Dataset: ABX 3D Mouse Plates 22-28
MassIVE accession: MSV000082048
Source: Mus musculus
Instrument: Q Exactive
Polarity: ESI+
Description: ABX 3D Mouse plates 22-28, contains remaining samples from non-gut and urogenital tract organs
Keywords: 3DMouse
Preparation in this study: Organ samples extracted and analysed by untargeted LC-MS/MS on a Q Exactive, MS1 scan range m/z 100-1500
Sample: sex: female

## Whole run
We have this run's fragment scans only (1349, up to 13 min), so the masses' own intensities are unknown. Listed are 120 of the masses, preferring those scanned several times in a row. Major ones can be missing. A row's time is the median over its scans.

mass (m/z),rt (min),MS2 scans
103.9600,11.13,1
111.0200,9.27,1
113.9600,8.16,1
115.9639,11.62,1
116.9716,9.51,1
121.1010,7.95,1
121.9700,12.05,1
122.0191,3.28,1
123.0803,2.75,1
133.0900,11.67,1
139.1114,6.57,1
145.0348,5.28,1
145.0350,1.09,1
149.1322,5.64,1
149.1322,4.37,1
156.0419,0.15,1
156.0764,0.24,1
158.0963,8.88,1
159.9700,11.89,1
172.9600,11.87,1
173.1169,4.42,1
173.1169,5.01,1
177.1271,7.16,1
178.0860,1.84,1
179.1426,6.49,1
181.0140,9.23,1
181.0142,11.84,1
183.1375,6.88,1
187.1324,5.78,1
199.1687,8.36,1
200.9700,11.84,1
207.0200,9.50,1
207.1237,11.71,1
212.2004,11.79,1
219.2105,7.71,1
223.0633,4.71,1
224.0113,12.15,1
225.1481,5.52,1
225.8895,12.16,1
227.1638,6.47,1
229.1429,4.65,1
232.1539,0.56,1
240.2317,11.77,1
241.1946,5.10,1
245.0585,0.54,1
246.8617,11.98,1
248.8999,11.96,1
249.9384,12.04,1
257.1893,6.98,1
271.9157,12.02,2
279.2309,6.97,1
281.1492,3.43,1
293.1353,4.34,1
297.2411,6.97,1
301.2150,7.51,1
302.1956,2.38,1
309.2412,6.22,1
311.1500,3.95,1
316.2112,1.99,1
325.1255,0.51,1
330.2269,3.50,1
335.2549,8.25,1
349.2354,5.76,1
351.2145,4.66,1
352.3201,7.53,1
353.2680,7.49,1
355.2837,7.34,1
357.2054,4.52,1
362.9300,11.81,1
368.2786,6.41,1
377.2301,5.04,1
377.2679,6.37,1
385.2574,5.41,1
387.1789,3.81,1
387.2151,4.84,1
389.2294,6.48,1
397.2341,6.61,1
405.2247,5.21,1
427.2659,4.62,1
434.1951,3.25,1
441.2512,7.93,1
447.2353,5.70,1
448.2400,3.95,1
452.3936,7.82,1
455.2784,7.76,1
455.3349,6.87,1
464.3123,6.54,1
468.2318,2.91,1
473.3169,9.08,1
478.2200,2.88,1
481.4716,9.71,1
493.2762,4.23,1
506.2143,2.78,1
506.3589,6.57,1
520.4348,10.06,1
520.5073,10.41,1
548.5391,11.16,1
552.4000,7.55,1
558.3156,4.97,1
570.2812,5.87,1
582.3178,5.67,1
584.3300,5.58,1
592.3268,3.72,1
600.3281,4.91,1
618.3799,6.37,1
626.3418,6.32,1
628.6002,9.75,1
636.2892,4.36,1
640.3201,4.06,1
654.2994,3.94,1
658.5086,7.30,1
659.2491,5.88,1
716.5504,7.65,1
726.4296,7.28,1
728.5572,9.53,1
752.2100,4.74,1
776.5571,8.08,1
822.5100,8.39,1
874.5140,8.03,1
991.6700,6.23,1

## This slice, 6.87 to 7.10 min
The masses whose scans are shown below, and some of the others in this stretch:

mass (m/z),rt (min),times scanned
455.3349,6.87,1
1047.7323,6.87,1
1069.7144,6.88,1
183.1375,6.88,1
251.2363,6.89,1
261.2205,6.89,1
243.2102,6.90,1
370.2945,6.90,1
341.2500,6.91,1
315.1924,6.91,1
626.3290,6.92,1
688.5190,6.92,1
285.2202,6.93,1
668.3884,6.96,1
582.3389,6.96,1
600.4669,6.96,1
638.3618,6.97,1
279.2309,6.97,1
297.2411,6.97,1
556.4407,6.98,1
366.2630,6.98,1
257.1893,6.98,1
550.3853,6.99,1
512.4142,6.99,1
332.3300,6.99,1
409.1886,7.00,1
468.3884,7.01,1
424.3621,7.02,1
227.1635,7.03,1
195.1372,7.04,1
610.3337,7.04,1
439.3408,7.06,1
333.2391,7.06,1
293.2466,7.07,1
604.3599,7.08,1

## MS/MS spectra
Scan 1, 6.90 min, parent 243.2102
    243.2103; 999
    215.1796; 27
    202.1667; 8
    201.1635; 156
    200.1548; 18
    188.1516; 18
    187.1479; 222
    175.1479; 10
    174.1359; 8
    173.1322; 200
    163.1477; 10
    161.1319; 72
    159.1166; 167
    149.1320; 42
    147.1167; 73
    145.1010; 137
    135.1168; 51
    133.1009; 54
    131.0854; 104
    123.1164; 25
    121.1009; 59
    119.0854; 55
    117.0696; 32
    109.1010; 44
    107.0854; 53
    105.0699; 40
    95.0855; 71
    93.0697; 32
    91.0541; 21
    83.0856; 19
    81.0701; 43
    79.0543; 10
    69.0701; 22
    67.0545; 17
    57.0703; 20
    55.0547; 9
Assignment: Composition C18H27+; not identified further. Estimated probability 1.00.
Fragment ions: 57.0703 = C4H9+; 67.0545 = C5H7+; 69.0701 = C5H9+; 79.0543 = C6H7+; 81.0701 = C6H9+; 83.0856 = C6H11+; 91.0541 = C7H7+; 93.0697 = C7H9+; 95.0855 = C7H11+; 105.0699 = C8H9+; 107.0854 = C8H11+; 109.1010 = C8H13+; 117.0696 = C9H9+; 119.0854 = C9H11+; 121.1009 = C9H13+; 123.1164 = C9H15+; 131.0854 = C10H11+; 133.1009 = C10H13+; 135.1168 = C10H15+; 145.1010 = C11H13+ (loss of C7H14); 147.1167 = C11H15+ (loss of C7H12); 149.1320 = C11H17+ (loss of C7H10); 159.1166 = C12H15+ (loss of C6H12); 161.1319 = C12H17+ (loss of C6H10); 163.1477 = C12H19+ (loss of C6H8); 173.1322 = C13H17+ (loss of C5H10); 175.1479 = C13H19+ (loss of C5H8); 187.1479 = C14H19+ (loss of C4H8); 201.1635 = C15H21+ (loss of C3H6); 215.1796 = C16H23+ (loss of C2H4); 243.2103 = precursor

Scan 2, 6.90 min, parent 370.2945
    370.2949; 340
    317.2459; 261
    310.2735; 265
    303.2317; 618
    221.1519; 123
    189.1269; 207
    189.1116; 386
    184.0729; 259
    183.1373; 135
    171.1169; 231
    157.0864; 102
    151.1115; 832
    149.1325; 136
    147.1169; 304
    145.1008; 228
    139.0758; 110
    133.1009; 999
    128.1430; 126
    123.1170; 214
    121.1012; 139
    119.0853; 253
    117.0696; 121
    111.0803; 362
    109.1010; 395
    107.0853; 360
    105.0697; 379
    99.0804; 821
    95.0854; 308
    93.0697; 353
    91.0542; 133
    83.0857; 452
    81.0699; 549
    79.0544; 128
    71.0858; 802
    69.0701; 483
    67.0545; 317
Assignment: Composition C21H40NO4+; not identified further. Estimated probability 0.96.
Fragment ions: 67.0545 = C5H7+; 69.0701 = C5H9+; 71.0858 = C5H11+; 79.0544 = C6H7+; 81.0699 = C6H9+; 83.0857 = C6H11+; 91.0542 = C7H7+; 93.0697 = C7H9+; 95.0854 = C7H11+; 99.0804 = C6H11O+; 105.0697 = C8H9+; 107.0853 = C8H11+; 109.1010 = C8H13+; 111.0803 = C7H11O+; 117.0696 = C9H9+; 119.0853 = C9H11+; 121.1012 = C9H13+; 123.1170 = C9H15+; 128.1430 = C8H18N+; 133.1009 = C10H13+; 139.0758 = C8H11O2+; 145.1008 = C11H13+; 147.1169 = C11H15+; 149.1325 = C11H17+; 151.1115 = C10H15O+; 157.0864 = C8H13O3+; 171.1169 = C13H15+; 183.1373 = C11H19O2+; 189.1116 = C9H17O4+; 189.1269 = C13H17O+; 303.2317 = C20H31O2+; 310.2735 = C19H36NO2+ (loss of C2H4O2); 317.2459 = C21H33O2+ (loss of 2 H2O + NH3); 370.2949 = precursor

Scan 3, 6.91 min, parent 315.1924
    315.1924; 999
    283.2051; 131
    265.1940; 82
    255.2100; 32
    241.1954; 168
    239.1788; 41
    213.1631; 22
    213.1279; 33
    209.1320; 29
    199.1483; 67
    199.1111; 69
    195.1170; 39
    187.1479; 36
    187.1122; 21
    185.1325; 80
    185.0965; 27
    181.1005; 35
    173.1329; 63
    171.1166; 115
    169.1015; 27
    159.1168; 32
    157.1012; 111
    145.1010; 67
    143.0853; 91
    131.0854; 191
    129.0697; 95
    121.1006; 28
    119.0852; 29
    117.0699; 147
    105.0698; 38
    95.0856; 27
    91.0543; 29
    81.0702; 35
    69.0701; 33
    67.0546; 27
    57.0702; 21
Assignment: Composition C18H28NaO3+; not identified further. Estimated probability 0.96. Likely class: Fatty Acyls. Another ion of the same compound would help confirm this.
Fragment ions: 57.0702 = C4H9+; 67.0546 = C5H7+; 69.0701 = C5H9+; 81.0702 = C6H9+; 91.0543 = C7H7+; 95.0856 = C7H11+; 105.0698 = C8H9+; 117.0699 = C9H9+; 119.0852 = C9H11+; 121.1006 = C9H13+; 129.0697 = C10H9+; 131.0854 = C10H11+; 143.0853 = C11H11+; 145.1010 = C11H13+; 157.1012 = C12H13+; 159.1168 = C12H15+; 169.1015 = C13H13+; 171.1166 = C13H15+; 173.1329 = C13H17+; 185.1325 = C14H17+; 187.1122 = C13H15O+; 187.1479 = C14H19+; 195.1170 = C15H15+; 199.1483 = C15H19+; 209.1320 = C16H17+; 213.1279 = C15H17O+; 213.1631 = C16H21+; 239.1788 = C18H23+; 241.1954 = C18H25+; 315.1924 = precursor

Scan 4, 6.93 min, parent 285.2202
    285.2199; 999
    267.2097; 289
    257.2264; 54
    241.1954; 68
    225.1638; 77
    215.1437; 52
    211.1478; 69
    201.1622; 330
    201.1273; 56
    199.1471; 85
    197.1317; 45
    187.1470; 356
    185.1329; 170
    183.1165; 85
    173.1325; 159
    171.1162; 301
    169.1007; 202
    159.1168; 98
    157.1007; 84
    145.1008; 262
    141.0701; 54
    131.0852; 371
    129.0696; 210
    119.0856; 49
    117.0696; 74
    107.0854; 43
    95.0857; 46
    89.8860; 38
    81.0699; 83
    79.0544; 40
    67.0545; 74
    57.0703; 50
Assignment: Composition C20H29O+; not identified further. Estimated probability 1.00.
Fragment ions: 57.0703 = C4H9+; 67.0545 = C5H7+; 79.0544 = C6H7+; 81.0699 = C6H9+; 95.0857 = C7H11+; 107.0854 = C8H11+; 117.0696 = C9H9+; 119.0856 = C9H11+; 129.0696 = C10H9+; 131.0852 = C10H11+; 141.0701 = C11H9+; 145.1008 = C11H13+; 157.1007 = C12H13+; 159.1168 = C12H15+; 169.1007 = C13H13+; 171.1162 = C13H15+; 173.1325 = C13H17+; 183.1165 = C14H15+; 185.1329 = C14H17+; 187.1470 = C14H19+ (loss of C6H10O); 197.1317 = C15H17+ (loss of C5H12O); 199.1471 = C15H19+ (loss of C5H10O); 201.1273 = C14H17O+ (loss of C6H12); 211.1478 = C16H19+ (loss of C4H10O); 215.1437 = C15H19O+ (loss of C5H10); 225.1638 = C17H21+ (loss of C3H8O); 241.1954 = C18H25+ (loss of C2H4O); 257.2264 = C19H29+ (loss of CO); 267.2097 = C20H27+ (loss of H2O); 285.2199 = precursor

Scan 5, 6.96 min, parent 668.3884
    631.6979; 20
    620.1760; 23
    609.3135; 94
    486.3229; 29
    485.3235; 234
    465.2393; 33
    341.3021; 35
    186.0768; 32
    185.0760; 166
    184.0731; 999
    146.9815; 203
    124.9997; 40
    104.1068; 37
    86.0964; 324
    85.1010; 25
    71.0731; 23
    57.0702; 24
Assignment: Composition C33H60NNaO9P+; not identified further. Estimated probability 0.93. Likely class: Glycerophospholipids.
Fragment ions: 86.0964 = C5H12N+; 146.9815 = C2H5NaO4P+; 609.3135 = C30H51NaO9P+ (loss of C3H9N)

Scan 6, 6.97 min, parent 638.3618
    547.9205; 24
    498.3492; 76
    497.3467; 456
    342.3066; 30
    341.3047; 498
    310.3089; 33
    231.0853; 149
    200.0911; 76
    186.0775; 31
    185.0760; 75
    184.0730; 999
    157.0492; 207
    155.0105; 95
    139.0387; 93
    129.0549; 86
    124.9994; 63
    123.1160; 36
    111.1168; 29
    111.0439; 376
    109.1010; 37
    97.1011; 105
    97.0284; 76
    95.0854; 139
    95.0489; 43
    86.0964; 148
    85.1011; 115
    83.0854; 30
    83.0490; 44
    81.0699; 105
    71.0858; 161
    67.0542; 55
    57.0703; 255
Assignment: Composition C30H57NO11P+; not identified further. Estimated probability 0.94. Likely class: Glycerophospholipids.
Fragment ions: 57.0703 = C4H9+; 67.0542 = C5H7+; 71.0858 = C5H11+; 81.0699 = C6H9+; 83.0490 = C5H7O+; 85.1011 = C6H13+; 86.0964 = C5H12N+; 95.0489 = C6H7O+; 95.0854 = C7H11+; 97.0284 = C5H5O2+; 97.1011 = C7H13+; 111.0439 = C6H7O2+; 124.9994 = C2H6O4P+; 129.0549 = C6H9O3+; 139.0387 = C7H7O3+; 155.0105 = C3H8O5P+; 157.0492 = C7H9O4+; 184.0730 = C5H15NO4P+; 200.0911 = C9H14NO4+; 231.0853 = C10H15O6+; 341.3047 = C21H41O3+; 497.3467 = C28H49O7+

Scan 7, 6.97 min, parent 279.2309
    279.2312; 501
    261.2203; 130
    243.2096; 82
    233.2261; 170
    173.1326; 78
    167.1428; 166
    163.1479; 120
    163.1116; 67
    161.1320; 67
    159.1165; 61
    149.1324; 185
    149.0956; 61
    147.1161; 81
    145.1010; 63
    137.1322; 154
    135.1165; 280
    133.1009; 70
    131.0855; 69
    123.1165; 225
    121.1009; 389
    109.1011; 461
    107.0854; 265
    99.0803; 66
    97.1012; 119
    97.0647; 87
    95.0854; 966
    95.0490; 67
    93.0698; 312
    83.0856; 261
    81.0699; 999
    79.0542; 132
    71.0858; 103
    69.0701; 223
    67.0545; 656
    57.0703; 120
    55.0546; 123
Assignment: Composition C18H31O2+; not identified further. Estimated probability 1.00. Likely class: Fatty Acyls.
Fragment ions: 55.0546 = C4H7+; 57.0703 = C4H9+; 67.0545 = C5H7+; 69.0701 = C5H9+; 71.0858 = C5H11+; 79.0542 = C6H7+; 81.0699 = C6H9+; 83.0856 = C6H11+; 93.0698 = C7H9+; 95.0490 = C6H7O+; 95.0854 = C7H11+; 97.0647 = C6H9O+; 97.1012 = C7H13+; 99.0803 = C6H11O+; 107.0854 = C8H11+; 109.1011 = C8H13+; 121.1009 = C9H13+; 123.1165 = C9H15+; 131.0855 = C10H11+; 133.1009 = C10H13+; 135.1165 = C10H15+; 137.1322 = C10H17+; 145.1010 = C11H13+; 147.1161 = C11H15+; 149.0956 = C10H13O+; 149.1324 = C11H17+; 161.1320 = C12H17+; 163.1116 = C11H15O+; 163.1479 = C12H19+; 167.1428 = C11H19O+; 233.2261 = C17H29+ (loss of CH2O2); 243.2096 = C18H27+ (loss of 2 H2O); 261.2203 = C18H29O+ (loss of H2O); 279.2312 = precursor

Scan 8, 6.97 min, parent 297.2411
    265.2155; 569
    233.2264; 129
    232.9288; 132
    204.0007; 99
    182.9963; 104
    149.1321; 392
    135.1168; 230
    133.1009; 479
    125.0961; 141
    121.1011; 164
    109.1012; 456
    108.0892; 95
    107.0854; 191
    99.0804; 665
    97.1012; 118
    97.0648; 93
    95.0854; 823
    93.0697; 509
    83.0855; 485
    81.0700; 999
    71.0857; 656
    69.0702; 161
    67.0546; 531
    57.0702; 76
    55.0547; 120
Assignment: Composition C18H33O3+; not identified further. Estimated probability 1.00.
Fragment ions: 55.0547 = C4H7+; 57.0702 = C4H9+; 67.0546 = C5H7+; 69.0702 = C5H9+; 71.0857 = C5H11+; 81.0700 = C6H9+; 83.0855 = C6H11+; 93.0697 = C7H9+; 95.0854 = C7H11+; 97.0648 = C6H9O+; 97.1012 = C7H13+; 99.0804 = C6H11O+; 107.0854 = C8H11+; 109.1012 = C8H13+; 121.1011 = C9H13+; 125.0961 = C8H13O+; 133.1009 = C10H13+; 135.1168 = C10H15+; 149.1321 = C11H17+; 233.2264 = C17H29+ (loss of CH2O2 + H2O); 265.2155 = C17H29O2+ (loss of CH4O)

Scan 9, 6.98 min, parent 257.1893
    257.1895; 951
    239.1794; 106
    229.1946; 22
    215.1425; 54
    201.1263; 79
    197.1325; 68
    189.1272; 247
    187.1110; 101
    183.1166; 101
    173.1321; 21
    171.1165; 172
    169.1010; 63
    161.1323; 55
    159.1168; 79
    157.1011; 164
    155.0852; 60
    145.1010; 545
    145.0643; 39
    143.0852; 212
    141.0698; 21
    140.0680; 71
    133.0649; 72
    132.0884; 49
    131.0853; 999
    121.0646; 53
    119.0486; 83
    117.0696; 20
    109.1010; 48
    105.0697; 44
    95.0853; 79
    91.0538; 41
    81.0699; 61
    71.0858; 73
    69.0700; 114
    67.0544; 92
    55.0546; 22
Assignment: Composition C18H25O+; not identified further. Estimated probability 0.99.
Fragment ions: 67.0544 = C5H7+; 69.0700 = C5H9+; 71.0858 = C5H11+; 81.0699 = C6H9+; 91.0538 = C7H7+; 95.0853 = C7H11+; 105.0697 = C8H9+; 109.1010 = C8H13+; 119.0486 = C8H7O+; 121.0646 = C8H9O+; 131.0853 = C10H11+; 133.0649 = C9H9O+; 143.0852 = C11H11+; 145.1010 = C11H13+; 155.0852 = C12H11+; 157.1011 = C12H13+; 159.1168 = C12H15+ (loss of C6H10O); 161.1323 = C12H17+ (loss of C6H8O); 169.1010 = C13H13+ (loss of C5H12O); 171.1165 = C13H15+ (loss of C5H10O); 183.1166 = C14H15+ (loss of C4H10O); 187.1110 = C13H15O+ (loss of C5H10); 189.1272 = C13H17O+ (loss of C5H8); 197.1325 = C15H17+ (loss of C3H8O); 201.1263 = C14H17O+ (loss of C4H8); 215.1425 = C15H19O+ (loss of C3H6); 239.1794 = C18H23+ (loss of H2O); 257.1895 = precursor

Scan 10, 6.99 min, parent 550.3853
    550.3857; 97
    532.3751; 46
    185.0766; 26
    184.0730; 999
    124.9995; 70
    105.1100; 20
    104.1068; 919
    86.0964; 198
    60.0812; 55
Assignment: Level 3: LPC 20:1 | C28H56NO7P | [M+H]+. Double-bond position and branching are not determined.
Fragment ions: 60.0812 = C3H10N+; 86.0964 = C5H12N+; 104.1068 = C5H14NO+; 124.9995 = C2H6O4P+; 184.0730 = C5H15NO4P+; 532.3751 = C28H55NO6P+ (loss of H2O); 550.3857 = precursor

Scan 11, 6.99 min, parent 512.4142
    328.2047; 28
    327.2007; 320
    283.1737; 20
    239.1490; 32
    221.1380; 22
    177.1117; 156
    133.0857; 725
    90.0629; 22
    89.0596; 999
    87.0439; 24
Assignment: Likely formula C26H54O8 ([M+NH4]+, ion C26H58NO8+). Estimated probability 0.96. Likely class: Organooxygen compounds.
Fragment ions: 89.0596 = C4H9O2+; 133.0857 = C6H13O3+; 177.1117 = C8H17O4+; 327.2007 = C14H31O8+

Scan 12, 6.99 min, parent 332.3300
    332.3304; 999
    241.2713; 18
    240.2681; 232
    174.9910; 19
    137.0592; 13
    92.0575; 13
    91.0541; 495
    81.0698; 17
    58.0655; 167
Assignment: [M]+ of C23H42N: Benzyl-dimethyl-tetradecylammonium, CCCCCCCCCCCCCC[N+](C)(C)Cc1ccccc1, or an isomer much like it. Estimated probability 0.97. Likely class: Benzene and substituted derivatives.
Fragment ions: 58.0655 = C3H8N+; 91.0541 = C7H7+; 240.2681 = C16H34N+ (loss of C7H8); 332.3304 = precursor

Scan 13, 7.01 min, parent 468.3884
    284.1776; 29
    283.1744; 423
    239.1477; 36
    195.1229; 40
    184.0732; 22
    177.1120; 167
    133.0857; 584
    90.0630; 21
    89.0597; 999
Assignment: Likely formula C24H50O7 ([M+NH4]+, ion C24H54NO7+). Estimated probability 0.90. Likely class: Organooxygen compounds.
Ranked candidates for C24H50O7 [M+NH4]+: 0.15 Hexaethylene glycol monododecyl ether, CCCCCCCCCCCCOCCOCCOCCOCCOCCOCCO; 0.05 CCCCCCCCCCC(C)OCCOCCOCCOCCOCCOCCO (in silico); 0.04 CCCCCCCC(CCCC)OCCOCCOCCOCCOCCOCCO; 0.76 none of these
Fragment ions: 195.1229 = C8H19O5+; 283.1744 = C12H27O7+

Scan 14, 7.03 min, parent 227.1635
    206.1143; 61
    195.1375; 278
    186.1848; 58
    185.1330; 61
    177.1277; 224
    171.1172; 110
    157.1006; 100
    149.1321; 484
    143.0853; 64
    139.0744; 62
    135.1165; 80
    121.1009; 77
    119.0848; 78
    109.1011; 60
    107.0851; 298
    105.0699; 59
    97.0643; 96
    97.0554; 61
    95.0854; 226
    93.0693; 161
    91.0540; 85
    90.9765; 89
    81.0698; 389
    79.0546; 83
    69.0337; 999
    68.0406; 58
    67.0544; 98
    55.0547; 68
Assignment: Likely formula C13H22O3 ([M+H]+, ion C13H23O3+). Estimated probability 0.96.
Fragment ions: 55.0547 = C4H7+; 67.0544 = C5H7+; 69.0337 = C4H5O+; 79.0546 = C6H7+; 81.0698 = C6H9+; 91.0540 = C7H7+; 93.0693 = C7H9+; 95.0854 = C7H11+; 97.0643 = C6H9O+; 105.0699 = C8H9+; 107.0851 = C8H11+; 109.1011 = C8H13+; 119.0848 = C9H11+; 121.1009 = C9H13+; 135.1165 = C10H15+ (loss of C3H8O3); 139.0744 = C8H11O2+ (loss of C5H12O); 143.0853 = C11H11+; 149.1321 = C11H17+ (loss of C2H6O3); 157.1006 = C12H13+; 177.1277 = C12H17O+; 195.1375 = C12H19O2+ (loss of CH4O)

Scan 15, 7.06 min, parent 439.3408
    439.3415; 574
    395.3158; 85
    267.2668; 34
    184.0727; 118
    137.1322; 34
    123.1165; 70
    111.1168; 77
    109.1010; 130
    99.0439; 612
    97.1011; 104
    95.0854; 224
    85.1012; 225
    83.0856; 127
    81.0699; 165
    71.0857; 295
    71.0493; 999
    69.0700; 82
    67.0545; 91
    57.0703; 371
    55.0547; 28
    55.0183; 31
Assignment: Composition C26H47O5+; not identified further. Estimated probability 0.97.
Fragment ions: 57.0703 = C4H9+; 67.0545 = C5H7+; 69.0700 = C5H9+; 71.0493 = C4H7O+; 71.0857 = C5H11+; 81.0699 = C6H9+; 83.0856 = C6H11+; 85.1012 = C6H13+; 95.0854 = C7H11+; 97.1011 = C7H13+; 99.0439 = C5H7O2+; 109.1010 = C8H13+; 111.1168 = C8H15+; 123.1165 = C9H15+; 395.3158 = C24H43O4+ (loss of C2H4O); 439.3415 = precursor

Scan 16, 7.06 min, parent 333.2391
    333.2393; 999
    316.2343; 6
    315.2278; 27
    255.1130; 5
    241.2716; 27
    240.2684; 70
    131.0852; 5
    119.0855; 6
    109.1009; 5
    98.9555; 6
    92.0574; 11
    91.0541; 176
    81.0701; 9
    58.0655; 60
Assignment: Composition C19H34NaO3+; not identified further. Another ion of the same compound would help confirm this. Estimated probability 0.98.
Fragment ions: 81.0701 = C6H9+; 91.0541 = C7H7+; 315.2278 = C19H32NaO2+ (loss of H2O); 333.2393 = precursor

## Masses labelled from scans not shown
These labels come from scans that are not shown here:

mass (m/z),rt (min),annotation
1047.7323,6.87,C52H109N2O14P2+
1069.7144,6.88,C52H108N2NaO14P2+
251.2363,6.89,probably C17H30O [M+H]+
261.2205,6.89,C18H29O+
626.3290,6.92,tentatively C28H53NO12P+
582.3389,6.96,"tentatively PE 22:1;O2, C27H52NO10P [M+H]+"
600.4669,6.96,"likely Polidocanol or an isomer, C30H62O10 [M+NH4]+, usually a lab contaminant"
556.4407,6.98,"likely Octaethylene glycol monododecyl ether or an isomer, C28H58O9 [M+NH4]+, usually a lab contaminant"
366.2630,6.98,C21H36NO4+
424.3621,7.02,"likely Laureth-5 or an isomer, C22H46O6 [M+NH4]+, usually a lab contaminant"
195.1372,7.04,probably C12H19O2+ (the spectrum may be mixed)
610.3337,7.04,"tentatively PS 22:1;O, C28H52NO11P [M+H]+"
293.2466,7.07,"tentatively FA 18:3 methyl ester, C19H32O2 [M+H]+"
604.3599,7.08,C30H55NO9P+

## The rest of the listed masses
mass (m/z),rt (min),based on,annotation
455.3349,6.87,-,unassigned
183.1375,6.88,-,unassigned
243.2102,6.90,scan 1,C18H27+
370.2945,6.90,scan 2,C21H40NO4+
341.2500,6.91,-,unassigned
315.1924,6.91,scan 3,probably C18H28NaO3+
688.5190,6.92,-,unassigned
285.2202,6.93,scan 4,C20H29O+
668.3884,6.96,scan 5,C33H60NNaO9P+
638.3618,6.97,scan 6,C30H57NO11P+
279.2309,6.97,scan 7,C18H31O2+
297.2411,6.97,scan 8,C18H33O3+
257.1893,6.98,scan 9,C18H25O+
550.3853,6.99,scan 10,"LPC 20:1, C28H56NO7P [M+H]+"
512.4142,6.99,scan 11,"probably C26H54O8 [M+NH4]+, in a PEG-type series, so probably a contaminant"
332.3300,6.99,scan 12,"Benzyl-dimethyl-tetradecylammonium or an isomer, C23H42N [M]+, usually a lab contaminant"
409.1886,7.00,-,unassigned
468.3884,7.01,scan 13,"probably C24H50O7 [M+NH4]+, in a PEG-type series, so probably a contaminant"
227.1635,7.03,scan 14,probably C13H22O3 [M+H]+
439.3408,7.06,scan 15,C26H47O5+
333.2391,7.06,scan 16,probably C19H34NaO3+